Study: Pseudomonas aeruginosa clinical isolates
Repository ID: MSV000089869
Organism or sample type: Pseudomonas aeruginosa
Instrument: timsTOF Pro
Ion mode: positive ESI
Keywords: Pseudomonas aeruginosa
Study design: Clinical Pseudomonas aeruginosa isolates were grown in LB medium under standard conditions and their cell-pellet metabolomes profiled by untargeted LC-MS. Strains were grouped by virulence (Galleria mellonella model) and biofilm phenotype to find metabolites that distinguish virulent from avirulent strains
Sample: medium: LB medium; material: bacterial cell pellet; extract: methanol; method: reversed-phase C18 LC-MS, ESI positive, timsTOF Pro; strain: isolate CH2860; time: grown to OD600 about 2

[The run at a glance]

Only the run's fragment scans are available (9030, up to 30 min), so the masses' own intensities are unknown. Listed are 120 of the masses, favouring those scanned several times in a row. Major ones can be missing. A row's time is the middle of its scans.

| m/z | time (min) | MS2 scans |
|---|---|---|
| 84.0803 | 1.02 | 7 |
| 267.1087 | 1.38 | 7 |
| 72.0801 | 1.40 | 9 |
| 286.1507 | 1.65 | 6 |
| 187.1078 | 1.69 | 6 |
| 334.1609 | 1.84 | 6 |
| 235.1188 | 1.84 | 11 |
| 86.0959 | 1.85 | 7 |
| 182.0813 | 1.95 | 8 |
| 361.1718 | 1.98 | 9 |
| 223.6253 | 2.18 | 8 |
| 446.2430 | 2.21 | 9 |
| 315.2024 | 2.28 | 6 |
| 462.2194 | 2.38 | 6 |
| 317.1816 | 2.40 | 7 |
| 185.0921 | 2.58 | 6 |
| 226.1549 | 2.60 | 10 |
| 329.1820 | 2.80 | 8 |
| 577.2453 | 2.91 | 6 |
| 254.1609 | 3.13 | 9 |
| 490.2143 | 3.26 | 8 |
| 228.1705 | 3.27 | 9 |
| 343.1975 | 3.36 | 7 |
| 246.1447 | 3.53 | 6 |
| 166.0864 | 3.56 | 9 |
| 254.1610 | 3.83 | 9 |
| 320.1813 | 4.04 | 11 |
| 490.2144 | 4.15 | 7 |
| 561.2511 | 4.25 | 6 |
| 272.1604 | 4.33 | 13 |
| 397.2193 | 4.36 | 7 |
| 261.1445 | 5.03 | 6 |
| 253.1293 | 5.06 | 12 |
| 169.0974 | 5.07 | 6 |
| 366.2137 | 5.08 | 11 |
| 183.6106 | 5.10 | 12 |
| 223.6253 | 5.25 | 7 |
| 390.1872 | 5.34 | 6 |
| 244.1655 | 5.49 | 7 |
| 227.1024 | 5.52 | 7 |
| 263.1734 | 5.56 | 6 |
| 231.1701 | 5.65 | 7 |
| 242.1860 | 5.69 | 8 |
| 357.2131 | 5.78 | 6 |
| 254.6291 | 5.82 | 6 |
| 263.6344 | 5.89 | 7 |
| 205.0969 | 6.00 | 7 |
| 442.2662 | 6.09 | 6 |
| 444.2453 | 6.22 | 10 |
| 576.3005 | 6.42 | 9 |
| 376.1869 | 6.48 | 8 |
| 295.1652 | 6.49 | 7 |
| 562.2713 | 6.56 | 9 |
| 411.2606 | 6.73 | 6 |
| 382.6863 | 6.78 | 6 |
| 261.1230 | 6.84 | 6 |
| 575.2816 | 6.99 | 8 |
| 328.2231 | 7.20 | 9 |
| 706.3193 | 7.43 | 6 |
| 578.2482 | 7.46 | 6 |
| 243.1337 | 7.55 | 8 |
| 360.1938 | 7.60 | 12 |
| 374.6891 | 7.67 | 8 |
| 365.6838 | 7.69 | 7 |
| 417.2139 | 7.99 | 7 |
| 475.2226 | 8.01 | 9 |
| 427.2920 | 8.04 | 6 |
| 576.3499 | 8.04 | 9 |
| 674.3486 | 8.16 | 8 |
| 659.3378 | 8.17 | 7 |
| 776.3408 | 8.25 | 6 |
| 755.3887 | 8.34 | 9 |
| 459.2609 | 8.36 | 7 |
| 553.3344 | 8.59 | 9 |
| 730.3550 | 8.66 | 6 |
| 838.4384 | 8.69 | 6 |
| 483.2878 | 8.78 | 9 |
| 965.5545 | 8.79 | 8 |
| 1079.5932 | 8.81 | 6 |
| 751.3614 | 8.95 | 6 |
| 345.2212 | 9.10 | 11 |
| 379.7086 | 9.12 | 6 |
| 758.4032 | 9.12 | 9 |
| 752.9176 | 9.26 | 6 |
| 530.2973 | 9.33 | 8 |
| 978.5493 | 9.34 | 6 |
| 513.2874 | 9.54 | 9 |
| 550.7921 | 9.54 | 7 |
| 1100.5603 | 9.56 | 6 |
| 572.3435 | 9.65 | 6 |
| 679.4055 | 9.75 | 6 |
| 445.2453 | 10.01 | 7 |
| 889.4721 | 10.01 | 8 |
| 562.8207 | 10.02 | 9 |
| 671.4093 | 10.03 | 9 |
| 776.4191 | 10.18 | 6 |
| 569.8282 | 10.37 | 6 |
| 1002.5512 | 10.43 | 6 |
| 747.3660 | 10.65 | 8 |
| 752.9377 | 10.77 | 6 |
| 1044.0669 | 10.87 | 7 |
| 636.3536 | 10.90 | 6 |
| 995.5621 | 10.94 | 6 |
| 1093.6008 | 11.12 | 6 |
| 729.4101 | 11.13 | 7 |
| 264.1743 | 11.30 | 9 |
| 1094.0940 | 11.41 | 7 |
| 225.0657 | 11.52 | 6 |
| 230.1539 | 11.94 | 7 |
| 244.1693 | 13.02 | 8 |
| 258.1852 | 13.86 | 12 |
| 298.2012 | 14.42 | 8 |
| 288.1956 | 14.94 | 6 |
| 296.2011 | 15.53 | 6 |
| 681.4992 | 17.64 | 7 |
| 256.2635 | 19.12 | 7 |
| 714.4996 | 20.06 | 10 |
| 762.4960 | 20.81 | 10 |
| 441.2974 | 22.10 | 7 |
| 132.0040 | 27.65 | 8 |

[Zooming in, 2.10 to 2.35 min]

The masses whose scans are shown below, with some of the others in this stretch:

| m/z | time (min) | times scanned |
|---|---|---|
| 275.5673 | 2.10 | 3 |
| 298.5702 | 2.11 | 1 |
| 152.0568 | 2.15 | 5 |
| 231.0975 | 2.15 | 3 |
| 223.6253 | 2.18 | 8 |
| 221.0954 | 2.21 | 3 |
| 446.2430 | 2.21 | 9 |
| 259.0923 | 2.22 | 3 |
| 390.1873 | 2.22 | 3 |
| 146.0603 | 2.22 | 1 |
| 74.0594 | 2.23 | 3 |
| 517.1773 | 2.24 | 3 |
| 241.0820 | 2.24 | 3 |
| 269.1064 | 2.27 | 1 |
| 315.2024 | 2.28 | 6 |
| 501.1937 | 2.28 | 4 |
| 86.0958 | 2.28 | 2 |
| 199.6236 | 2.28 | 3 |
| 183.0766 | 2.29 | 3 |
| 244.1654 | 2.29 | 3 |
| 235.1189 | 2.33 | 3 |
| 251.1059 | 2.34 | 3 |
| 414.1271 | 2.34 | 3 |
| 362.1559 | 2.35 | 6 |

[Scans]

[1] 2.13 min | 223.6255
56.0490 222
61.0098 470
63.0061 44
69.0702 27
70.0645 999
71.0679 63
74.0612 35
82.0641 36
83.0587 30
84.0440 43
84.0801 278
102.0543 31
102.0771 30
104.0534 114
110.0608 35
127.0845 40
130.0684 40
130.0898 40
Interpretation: Not annotated.

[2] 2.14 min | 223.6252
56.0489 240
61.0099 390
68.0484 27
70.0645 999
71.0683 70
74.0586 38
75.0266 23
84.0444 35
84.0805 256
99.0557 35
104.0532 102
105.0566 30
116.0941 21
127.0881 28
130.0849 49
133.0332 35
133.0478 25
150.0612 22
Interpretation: Unassigned.

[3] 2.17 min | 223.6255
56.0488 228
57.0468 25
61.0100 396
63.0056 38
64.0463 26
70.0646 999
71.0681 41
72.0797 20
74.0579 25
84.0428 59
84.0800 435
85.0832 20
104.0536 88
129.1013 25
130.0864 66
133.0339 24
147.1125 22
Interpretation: No annotation.

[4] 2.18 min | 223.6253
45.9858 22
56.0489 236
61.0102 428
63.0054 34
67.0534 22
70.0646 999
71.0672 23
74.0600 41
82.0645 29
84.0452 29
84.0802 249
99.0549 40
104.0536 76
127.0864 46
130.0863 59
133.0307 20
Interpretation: No confident match or formula.

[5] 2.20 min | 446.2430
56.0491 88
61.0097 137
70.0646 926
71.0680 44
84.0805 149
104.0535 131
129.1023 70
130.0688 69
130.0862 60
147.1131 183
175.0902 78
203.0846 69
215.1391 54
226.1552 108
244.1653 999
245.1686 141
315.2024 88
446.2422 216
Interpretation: C19H36N5O5S+; most likely C19H35N5O5S as [M+H]+. No structure assigned. Estimated probability 0.99. Class: Polypeptides.
Peak assignments:
- 56.0491 C3H6N+
- 61.0097 C2H5S+
- 70.0646 C4H8N+
- 84.0805 C5H10N+
- 104.0535 C4H10NS+
- 129.1023 C6H13N2O+
- 130.0688 C6H12NS+
- 130.0862 C6H12NO2+
- 147.1131 C6H15N2O2+
- 175.0902 C7H15N2OS+
- 203.0846 C8H15N2O2S+
- 215.1391 C10H19N2O3+
- 226.1552 C11H20N3O2+
- 244.1653 C11H22N3O3+
- 315.2024 C14H27N4O4+
- 446.2422 precursor
Possible structures for C19H35N5O5S [M+H]+ (probability):
- CSCCC(N)C(=O)NC(C)C(=O)N1CCCC1C(=O)NC(CCCCN)C(=O)O (in silico), p=23%
- none of these, p=77%

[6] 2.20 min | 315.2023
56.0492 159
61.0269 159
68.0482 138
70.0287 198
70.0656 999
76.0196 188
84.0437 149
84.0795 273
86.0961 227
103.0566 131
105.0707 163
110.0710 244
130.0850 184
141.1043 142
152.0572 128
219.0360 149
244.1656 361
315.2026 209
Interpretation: The ion is C14H27N4O4+. Estimated probability 0.96.
Peak assignments:
- 56.0492 C3H6N+
- 70.0287 C3H4NO+
- 70.0656 C4H8N+
- 84.0437 C4H6NO+
- 86.0961 C5H12N+
- 105.0707 C8H9+
- 110.0710 C5H8N3+
- 152.0572 C7H8N2O2+•
- 244.1656 C11H22N3O3+ (C3H5NO lost)
- 315.2026 precursor
Possible structures for C14H26N4O4 [M+H]+ (probability):
- Pro-Lys-Ala, CC(NC(=O)C(CCCCN)NC(=O)C1CCCN1)C(=O)O, p=14%
- prolylalanyllysine, CC(NC(=O)C1CCCN1)C(=O)NC(CCCCN)C(=O)O, p=11%
- Lys-Pro-Ala, CC(NC(=O)C1CCCN1C(=O)C(N)CCCCN)C(=O)O, p=5%
- alanylprolyllysine, CC(N)C(=O)N1CCCC1C(=O)NC(CCCCN)C(=O)O, p=4%
- none of these, p=66%

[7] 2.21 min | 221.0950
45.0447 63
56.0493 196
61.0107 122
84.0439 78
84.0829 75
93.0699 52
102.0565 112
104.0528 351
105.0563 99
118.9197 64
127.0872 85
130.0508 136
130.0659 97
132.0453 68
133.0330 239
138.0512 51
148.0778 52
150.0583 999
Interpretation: C8H17N2O3S+; most likely C8H16N2O3S as [M+H]+. No structure assigned. Estimated probability 0.93. Class: Carboxylic acids and derivatives. A better scan would help confirm this.
Peak assignments:
- 56.0493 C3H6N+
- 61.0107 C2H5S+
- 84.0439 C4H6NO+
- 93.0699 C7H9+
- 104.0528 C4H10NS+
- 127.0872 C6H11N2O+ (C2H6O2S lost)
- 130.0508 C5H8NO3+ (C3H9NS lost)
- 150.0583 C5H12NO2S+ (C3H5NO lost)

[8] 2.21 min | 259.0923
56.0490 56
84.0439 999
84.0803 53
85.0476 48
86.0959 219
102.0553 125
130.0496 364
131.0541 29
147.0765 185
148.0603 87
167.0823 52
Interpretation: The ion is C10H15N2O6+. Estimated probability 1.00. Class: Carboxylic acids and derivatives.
Peak assignments:
- 56.0490 C3H6N+
- 84.0439 C4H6NO+
- 84.0803 C5H10N+
- 86.0959 C5H12N+
- 102.0553 C4H8NO2+
- 130.0496 C5H8NO3+
- 147.0765 C5H11N2O3+
- 148.0603 C5H10NO4+
- 167.0823 C8H11N2O2+ (C2H4O4 lost)

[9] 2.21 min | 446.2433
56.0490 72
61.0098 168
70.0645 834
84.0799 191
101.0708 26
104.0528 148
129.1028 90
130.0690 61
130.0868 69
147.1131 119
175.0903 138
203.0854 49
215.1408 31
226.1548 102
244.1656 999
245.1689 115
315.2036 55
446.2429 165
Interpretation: C19H36N5O5S+; most likely C19H35N5O5S as [M+H]+. No structure assigned. Estimated probability 0.99. Class: Polypeptides.
Peak assignments:
- 56.0490 C3H6N+
- 61.0098 C2H5S+
- 70.0645 C4H8N+
- 84.0799 C5H10N+
- 104.0528 C4H10NS+
- 129.1028 C6H13N2O+
- 130.0690 C6H12NS+
- 130.0868 C6H12NO2+
- 147.1131 C6H15N2O2+
- 175.0903 C7H15N2OS+
- 226.1548 C11H20N3O2+
- 244.1656 C11H22N3O3+
- 315.2036 C14H27N4O4+
- 446.2429 precursor
Possible structures for C19H35N5O5S [M+H]+ (probability):
- CSCCC(N)C(=O)NC(C)C(=O)N1CCCC1C(=O)NC(CCCCN)C(=O)O (in silico), p=23%
- none of these, p=77%

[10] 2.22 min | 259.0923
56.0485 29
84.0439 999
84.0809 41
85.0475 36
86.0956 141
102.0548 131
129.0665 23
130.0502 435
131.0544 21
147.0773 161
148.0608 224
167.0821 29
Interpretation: The ion is C10H15N2O6+. Estimated probability 1.00. Class: Carboxylic acids and derivatives.
Peak assignments:
- 84.0439 C4H6NO+
- 84.0809 C5H10N+
- 86.0956 C5H12N+
- 102.0548 C4H8NO2+
- 130.0502 C5H8NO3+
- 147.0773 C5H11N2O3+
- 148.0608 C5H10NO4+

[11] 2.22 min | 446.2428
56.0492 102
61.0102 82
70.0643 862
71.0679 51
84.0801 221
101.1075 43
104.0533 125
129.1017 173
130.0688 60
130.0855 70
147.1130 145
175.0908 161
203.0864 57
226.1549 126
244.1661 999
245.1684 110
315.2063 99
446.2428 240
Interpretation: C19H36N5O5S+; most likely C19H35N5O5S as [M+H]+. No structure assigned. Estimated probability 0.99. Class: Polypeptides.
Peak assignments:
- 56.0492 C3H6N+
- 61.0102 C2H5S+
- 70.0643 C4H8N+
- 84.0801 C5H10N+
- 101.1075 C5H13N2+
- 104.0533 C4H10NS+
- 129.1017 C6H13N2O+
- 130.0688 C6H12NS+
- 130.0855 C6H12NO2+
- 147.1130 C6H15N2O2+
- 175.0908 C7H15N2OS+
- 203.0864 C16H11+
- 226.1549 C11H20N3O2+
- 244.1661 C11H22N3O3+
- 446.2428 precursor
Possible structures for C19H35N5O5S [M+H]+ (probability):
- CSCCC(N)C(=O)NC(C)C(=O)N1CCCC1C(=O)NC(CCCCN)C(=O)O (in silico), p=23%
- none of these, p=77%

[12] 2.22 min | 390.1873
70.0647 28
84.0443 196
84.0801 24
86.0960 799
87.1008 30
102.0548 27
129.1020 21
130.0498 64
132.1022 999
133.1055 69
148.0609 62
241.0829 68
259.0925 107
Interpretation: Tentatively Glu-Glu-Ile, CCC(C)C(NC(=O)C(CCC(=O)O)NC(=O)C(N)CCC(=O)O)C(=O)O or a related isomer (C16H27N3O8, [M+H]+). Estimated probability 0.50.
Peak assignments:
- 84.0443 C4H6NO+
- 86.0960 C5H12N+
- 130.0498 C5H8NO3+
- 132.1022 C6H14NO2+
- 148.0609 C5H10NO4+
- 241.0829 C10H13N2O5+
- 259.0925 C10H15N2O6+
Possible structures for C16H27N3O8 [M+H]+ (probability):
- Glu-Glu-Ile, CCC(C)C(NC(=O)C(CCC(=O)O)NC(=O)C(N)CCC(=O)O)C(=O)O, p=30%
- Glu-Glu-Leu, CC(C)CC(NC(=O)C(CCC(=O)O)NC(=O)C(N)CCC(=O)O)C(=O)O, p=10%
- Glu-Ile-Glu, CCC(C)C(NC(=O)C(N)CCC(=O)O)C(=O)NC(CCC(=O)O)C(=O)O, p=3%
- none of these, p=57%

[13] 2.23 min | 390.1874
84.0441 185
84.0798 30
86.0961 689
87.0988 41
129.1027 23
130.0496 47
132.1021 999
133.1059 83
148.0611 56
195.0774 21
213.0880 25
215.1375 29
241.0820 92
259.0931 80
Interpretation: Tentatively Glu-Glu-Ile, CCC(C)C(NC(=O)C(CCC(=O)O)NC(=O)C(N)CCC(=O)O)C(=O)O or a related isomer (C16H27N3O8, [M+H]+). Estimated probability 0.50.
Peak assignments:
- 84.0441 C4H6NO+
- 86.0961 C5H12N+
- 130.0496 C5H8NO3+
- 132.1021 C6H14NO2+
- 148.0611 C5H10NO4+
- 241.0820 C10H13N2O5+
- 259.0931 C10H15N2O6+
Possible structures for C16H27N3O8 [M+H]+ (probability):
- Glu-Glu-Ile, CCC(C)C(NC(=O)C(CCC(=O)O)NC(=O)C(N)CCC(=O)O)C(=O)O, p=30%
- Glu-Glu-Leu, CC(C)CC(NC(=O)C(CCC(=O)O)NC(=O)C(N)CCC(=O)O)C(=O)O, p=10%
- Glu-Ile-Glu, CCC(C)C(NC(=O)C(N)CCC(=O)O)C(=O)NC(CCC(=O)O)C(=O)O, p=3%
- none of these, p=57%

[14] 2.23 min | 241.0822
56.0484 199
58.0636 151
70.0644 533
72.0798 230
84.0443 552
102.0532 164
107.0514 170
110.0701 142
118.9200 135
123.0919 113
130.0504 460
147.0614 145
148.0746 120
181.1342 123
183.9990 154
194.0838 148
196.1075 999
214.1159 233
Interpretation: Tentative composition C10H13N2O5+. A better scan would help confirm this.

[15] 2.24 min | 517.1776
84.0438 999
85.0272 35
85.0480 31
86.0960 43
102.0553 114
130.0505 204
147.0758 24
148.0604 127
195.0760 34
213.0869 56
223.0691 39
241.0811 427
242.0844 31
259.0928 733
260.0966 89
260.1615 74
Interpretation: The ion is C20H29N4O12+. Estimated probability 0.92. Class: Carboxylic acids and derivatives.
Peak assignments:
- 84.0438 C4H6NO+
- 86.0960 C5H12N+
- 102.0553 C4H8NO2+
- 130.0505 C5H8NO3+
- 148.0604 C5H10NO4+
- 213.0869 C9H13N2O4+
- 241.0811 C10H13N2O5+
- 259.0928 C10H15N2O6+
- 260.1615 C11H22N3O4+

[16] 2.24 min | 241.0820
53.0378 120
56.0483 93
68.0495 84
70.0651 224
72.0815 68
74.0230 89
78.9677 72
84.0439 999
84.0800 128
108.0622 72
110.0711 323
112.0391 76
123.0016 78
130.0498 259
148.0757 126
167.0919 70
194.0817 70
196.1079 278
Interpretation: Tentative composition C10H13N2O5+. Estimated probability 0.57. Class: Carboxylic acids and derivatives.
Peak assignments:
- 53.0378 C4H5+
- 68.0495 C4H6N+
- 70.0651 C4H8N+
- 72.0815 C4H10N+
- 74.0230 C2H4NO2+
- 84.0439 C4H6NO+
- 84.0800 C5H10N+
- 112.0391 C5H6NO2+
- 130.0498 C5H8NO3+
- 148.0757 C9H10NO+ (CH3NO4 lost)

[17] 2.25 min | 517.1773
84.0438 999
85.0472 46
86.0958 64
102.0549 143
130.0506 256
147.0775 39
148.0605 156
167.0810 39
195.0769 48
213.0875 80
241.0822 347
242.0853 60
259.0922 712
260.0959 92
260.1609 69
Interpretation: The ion is C20H29N4O12+. Estimated probability 0.92.
Peak assignments:
- 84.0438 C4H6NO+
- 86.0958 C5H12N+
- 102.0549 C4H8NO2+
- 130.0506 C5H8NO3+
- 148.0605 C5H10NO4+
- 195.0769 C9H11N2O3+
- 213.0875 C9H13N2O4+
- 241.0822 C10H13N2O5+
- 259.0922 C10H15N2O6+
- 260.1609 C11H22N3O4+

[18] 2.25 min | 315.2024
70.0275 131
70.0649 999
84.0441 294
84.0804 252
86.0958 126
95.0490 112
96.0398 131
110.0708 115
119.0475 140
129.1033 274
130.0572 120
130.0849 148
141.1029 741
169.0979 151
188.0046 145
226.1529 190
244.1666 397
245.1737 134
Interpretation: Likely alanylprolyllysine, CC(N)C(=O)N1CCCC1C(=O)NC(CCCCN)C(=O)O or a close isomer (C14H26N4O4, [M+H]+). Estimated probability 0.74.
Peak assignments:
- 70.0649 C4H8N+
- 84.0441 C4H6NO+
- 84.0804 C5H10N+
- 86.0958 C5H12N+
- 95.0490 C6H7O+
- 110.0708 C5H8N3+
- 119.0475 C6H5N3+•
- 129.1033 C6H13N2O+
- 141.1029 C7H13N2O+
- 169.0979 C8H13N2O2+
- 244.1666 C11H22N3O3+ (C3H5NO lost)

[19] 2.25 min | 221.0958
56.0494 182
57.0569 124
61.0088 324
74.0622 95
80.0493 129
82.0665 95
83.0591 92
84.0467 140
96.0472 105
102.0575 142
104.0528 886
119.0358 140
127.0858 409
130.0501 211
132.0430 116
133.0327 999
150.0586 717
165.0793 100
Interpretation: C8H17N2O3S+; most likely C8H16N2O3S as [M+H]+. No structure assigned. Estimated probability 0.93. Class: Carboxylic acids and derivatives. A better scan would help confirm this.
Peak assignments:
- 56.0494 C3H6N+
- 80.0493 C5H6N+
- 104.0528 C4H10NS+
- 119.0358 C7H5NO+•
- 127.0858 C6H11N2O+ (C2H6O2S lost)
- 130.0501 C5H8NO3+ (C3H9NS lost)
- 133.0327 C5H9O2S+ (C3H8N2O lost)
- 150.0586 C5H12NO2S+ (C3H5NO lost)

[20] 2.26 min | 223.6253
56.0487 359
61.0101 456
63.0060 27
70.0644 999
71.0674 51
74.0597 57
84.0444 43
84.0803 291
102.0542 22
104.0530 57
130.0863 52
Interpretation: No confident match or formula.

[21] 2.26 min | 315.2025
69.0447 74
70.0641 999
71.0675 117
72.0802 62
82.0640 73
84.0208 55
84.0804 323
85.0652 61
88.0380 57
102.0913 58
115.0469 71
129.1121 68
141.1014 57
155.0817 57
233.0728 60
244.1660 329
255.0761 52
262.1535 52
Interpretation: The ion is C14H27N4O4+.

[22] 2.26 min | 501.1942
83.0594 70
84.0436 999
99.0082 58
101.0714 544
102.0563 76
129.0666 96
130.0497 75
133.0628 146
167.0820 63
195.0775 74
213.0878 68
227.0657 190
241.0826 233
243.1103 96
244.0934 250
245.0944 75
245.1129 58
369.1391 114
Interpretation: C19H29N6O10+; most likely C19H28N6O10 as [M+H]+. No structure assigned. Estimated probability 0.97.
Peak assignments:
- 84.0436 C4H6NO+
- 99.0082 C4H3O3+
- 101.0714 C4H9N2O+
- 129.0666 C5H9N2O2+
- 130.0497 C5H8NO3+
- 133.0628 C7H7N3+•
- 167.0820 C8H11N2O2+
- 195.0775 C9H11N2O3+
- 227.0657 C9H11N2O5+
- 244.0934 C9H14N3O5+
- 245.1129 C10H17N2O5+
- 369.1391 C15H21N4O7+
Possible structures for C19H28N6O10 [M+H]+ (probability):
- NC(=O)CCC(NC(=O)C(CCC(=O)O)NC(=O)C1CCC(=O)N1)C(=O)NC(CC(N)=O)C(=O)O (in silico), p=22%
- none of these, p=78%

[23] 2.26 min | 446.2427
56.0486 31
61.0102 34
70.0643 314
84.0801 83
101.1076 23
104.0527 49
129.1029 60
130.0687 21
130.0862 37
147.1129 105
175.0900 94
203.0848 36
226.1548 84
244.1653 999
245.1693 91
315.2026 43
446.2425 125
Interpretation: C19H36N5O5S+; most likely C19H35N5O5S as [M+H]+. No structure assigned. Estimated probability 0.99. Class: Polypeptides.
Peak assignments:
- 70.0643 C4H8N+
- 84.0801 C5H10N+
- 104.0527 C4H10NS+
- 129.1029 C6H13N2O+
- 147.1129 C6H15N2O2+
- 175.0900 C7H15N2OS+
- 226.1548 C11H20N3O2+
- 244.1653 C11H22N3O3+
- 315.2026 C14H27N4O4+
- 446.2425 precursor
Possible structures for C19H35N5O5S [M+H]+ (probability):
- CSCCC(N)C(=O)NC(C)C(=O)N1CCCC1C(=O)NC(CCCCN)C(=O)O (in silico), p=23%
- none of these, p=77%

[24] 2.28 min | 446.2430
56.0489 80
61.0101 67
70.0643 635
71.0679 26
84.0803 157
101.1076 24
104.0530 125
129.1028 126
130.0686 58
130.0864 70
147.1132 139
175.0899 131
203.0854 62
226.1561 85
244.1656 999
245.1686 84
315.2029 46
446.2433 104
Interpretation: C19H36N5O5S+; most likely C19H35N5O5S as [M+H]+. No structure assigned. Estimated probability 0.99.
Peak assignments:
- 56.0489 C3H6N+
- 61.0101 C2H5S+
- 70.0643 C4H8N+
- 84.0803 C5H10N+
- 104.0530 C4H10NS+
- 129.1028 C6H13N2O+
- 130.0686 C6H12NS+
- 130.0864 C6H12NO2+
- 147.1132 C6H15N2O2+
- 175.0899 C7H15N2OS+
- 226.1561 C11H20N3O2+
- 244.1656 C11H22N3O3+
- 315.2029 C14H27N4O4+
- 446.2433 precursor
Possible structures for C19H35N5O5S [M+H]+ (probability):
- CSCCC(N)C(=O)NC(C)C(=O)N1CCCC1C(=O)NC(CCCCN)C(=O)O (in silico), p=23%
- none of these, p=77%

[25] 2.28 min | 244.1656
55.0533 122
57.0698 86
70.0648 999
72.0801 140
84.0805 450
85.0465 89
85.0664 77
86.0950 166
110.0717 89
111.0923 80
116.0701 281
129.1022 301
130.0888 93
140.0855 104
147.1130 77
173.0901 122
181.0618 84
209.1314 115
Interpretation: The ion is C11H22N3O3+. May be an in-source fragment. Estimated probability 0.99.
Peak assignments:
- 55.0533 C4H7+
- 57.0698 C4H9+
- 70.0648 C4H8N+
- 72.0801 C4H10N+
- 84.0805 C5H10N+
- 110.0717 C5H8N3+
- 111.0923 C6H11N2+
- 116.0701 C5H10NO2+
- 129.1022 C6H13N2O+
- 147.1130 C6H15N2O2+ (C5H7NO lost)

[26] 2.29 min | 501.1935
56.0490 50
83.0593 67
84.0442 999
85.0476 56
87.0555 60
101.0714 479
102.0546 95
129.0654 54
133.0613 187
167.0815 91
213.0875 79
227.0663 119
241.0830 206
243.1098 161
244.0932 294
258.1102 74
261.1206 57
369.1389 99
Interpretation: C19H29N6O10+; most likely C19H28N6O10 as [M+H]+. No structure assigned. Estimated probability 0.97.
Peak assignments:
- 56.0490 C3H6N+
- 84.0442 C4H6NO+
- 87.0555 C3H7N2O+
- 101.0714 C4H9N2O+
- 102.0546 C4H8NO2+
- 129.0654 C5H9N2O2+
- 133.0613 C4H9N2O3+
- 167.0815 C8H11N2O2+
- 227.0663 C9H11N2O5+
- 243.1098 C9H15N4O4+
- 244.0932 C9H14N3O5+
- 261.1206 C9H17N4O5+
Possible structures for C19H28N6O10 [M+H]+ (probability):
- NC(=O)CCC(NC(=O)C(CCC(=O)O)NC(=O)C1CCC(=O)N1)C(=O)NC(CC(N)=O)C(=O)O (in silico), p=22%
- none of these, p=78%

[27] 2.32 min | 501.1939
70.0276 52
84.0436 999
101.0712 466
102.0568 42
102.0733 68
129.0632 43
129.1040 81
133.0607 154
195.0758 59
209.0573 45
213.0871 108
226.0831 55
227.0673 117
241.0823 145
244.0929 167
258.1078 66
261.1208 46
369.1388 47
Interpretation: C19H29N6O10+; most likely C19H28N6O10 as [M+H]+. No structure assigned. Estimated probability 0.96. Class: Polypeptides.
Peak assignments:
- 84.0436 C4H6NO+
- 101.0712 C4H9N2O+
- 133.0607 C4H9N2O3+
- 195.0758 C9H11N2O3+
- 213.0871 C9H13N2O4+
- 226.0831 C9H12N3O4+
- 244.0929 C9H14N3O5+
- 258.1078 C10H16N3O5+
Possible structures for C19H28N6O10 [M+H]+ (probability):
- NC(=O)CCC(NC(=O)C(CCC(=O)O)NC(=O)C1CCC(=O)N1)C(=O)NC(CC(N)=O)C(=O)O (in silico), p=22%
- none of these, p=78%

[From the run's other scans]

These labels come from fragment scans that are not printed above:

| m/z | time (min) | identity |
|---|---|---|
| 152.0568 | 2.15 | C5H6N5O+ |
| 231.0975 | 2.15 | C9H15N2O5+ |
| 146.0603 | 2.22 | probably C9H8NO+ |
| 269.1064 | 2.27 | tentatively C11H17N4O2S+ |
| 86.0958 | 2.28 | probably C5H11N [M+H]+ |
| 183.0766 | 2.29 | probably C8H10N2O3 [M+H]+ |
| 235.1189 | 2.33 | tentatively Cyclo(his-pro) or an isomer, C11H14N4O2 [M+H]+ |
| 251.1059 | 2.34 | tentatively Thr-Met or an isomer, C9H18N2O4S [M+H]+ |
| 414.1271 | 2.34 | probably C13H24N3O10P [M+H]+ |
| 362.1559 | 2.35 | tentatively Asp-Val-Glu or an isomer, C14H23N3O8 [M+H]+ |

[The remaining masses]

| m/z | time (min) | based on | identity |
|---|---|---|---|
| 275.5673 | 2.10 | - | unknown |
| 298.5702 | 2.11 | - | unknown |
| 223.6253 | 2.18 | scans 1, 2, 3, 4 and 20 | unknown |
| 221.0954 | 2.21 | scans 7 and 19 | probably C8H16N2O3S [M+H]+ |
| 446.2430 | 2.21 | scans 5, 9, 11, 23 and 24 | probably C19H35N5O5S [M+H]+ |
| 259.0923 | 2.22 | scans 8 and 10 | C10H15N2O6+ |
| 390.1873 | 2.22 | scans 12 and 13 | tentatively Glu-Glu-Ile or an isomer, C16H27N3O8 [M+H]+ |
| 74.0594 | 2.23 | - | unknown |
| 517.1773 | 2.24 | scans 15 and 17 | C20H29N4O12+ |
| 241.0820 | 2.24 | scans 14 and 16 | tentatively C10H13N2O5+ |
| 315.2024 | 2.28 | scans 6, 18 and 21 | likely alanylprolyllysine or an isomer, C14H26N4O4 [M+H]+ |
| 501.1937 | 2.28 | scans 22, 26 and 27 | probably C19H28N6O10 [M+H]+ |
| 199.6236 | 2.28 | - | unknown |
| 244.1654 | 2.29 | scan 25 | C11H22N3O3+ |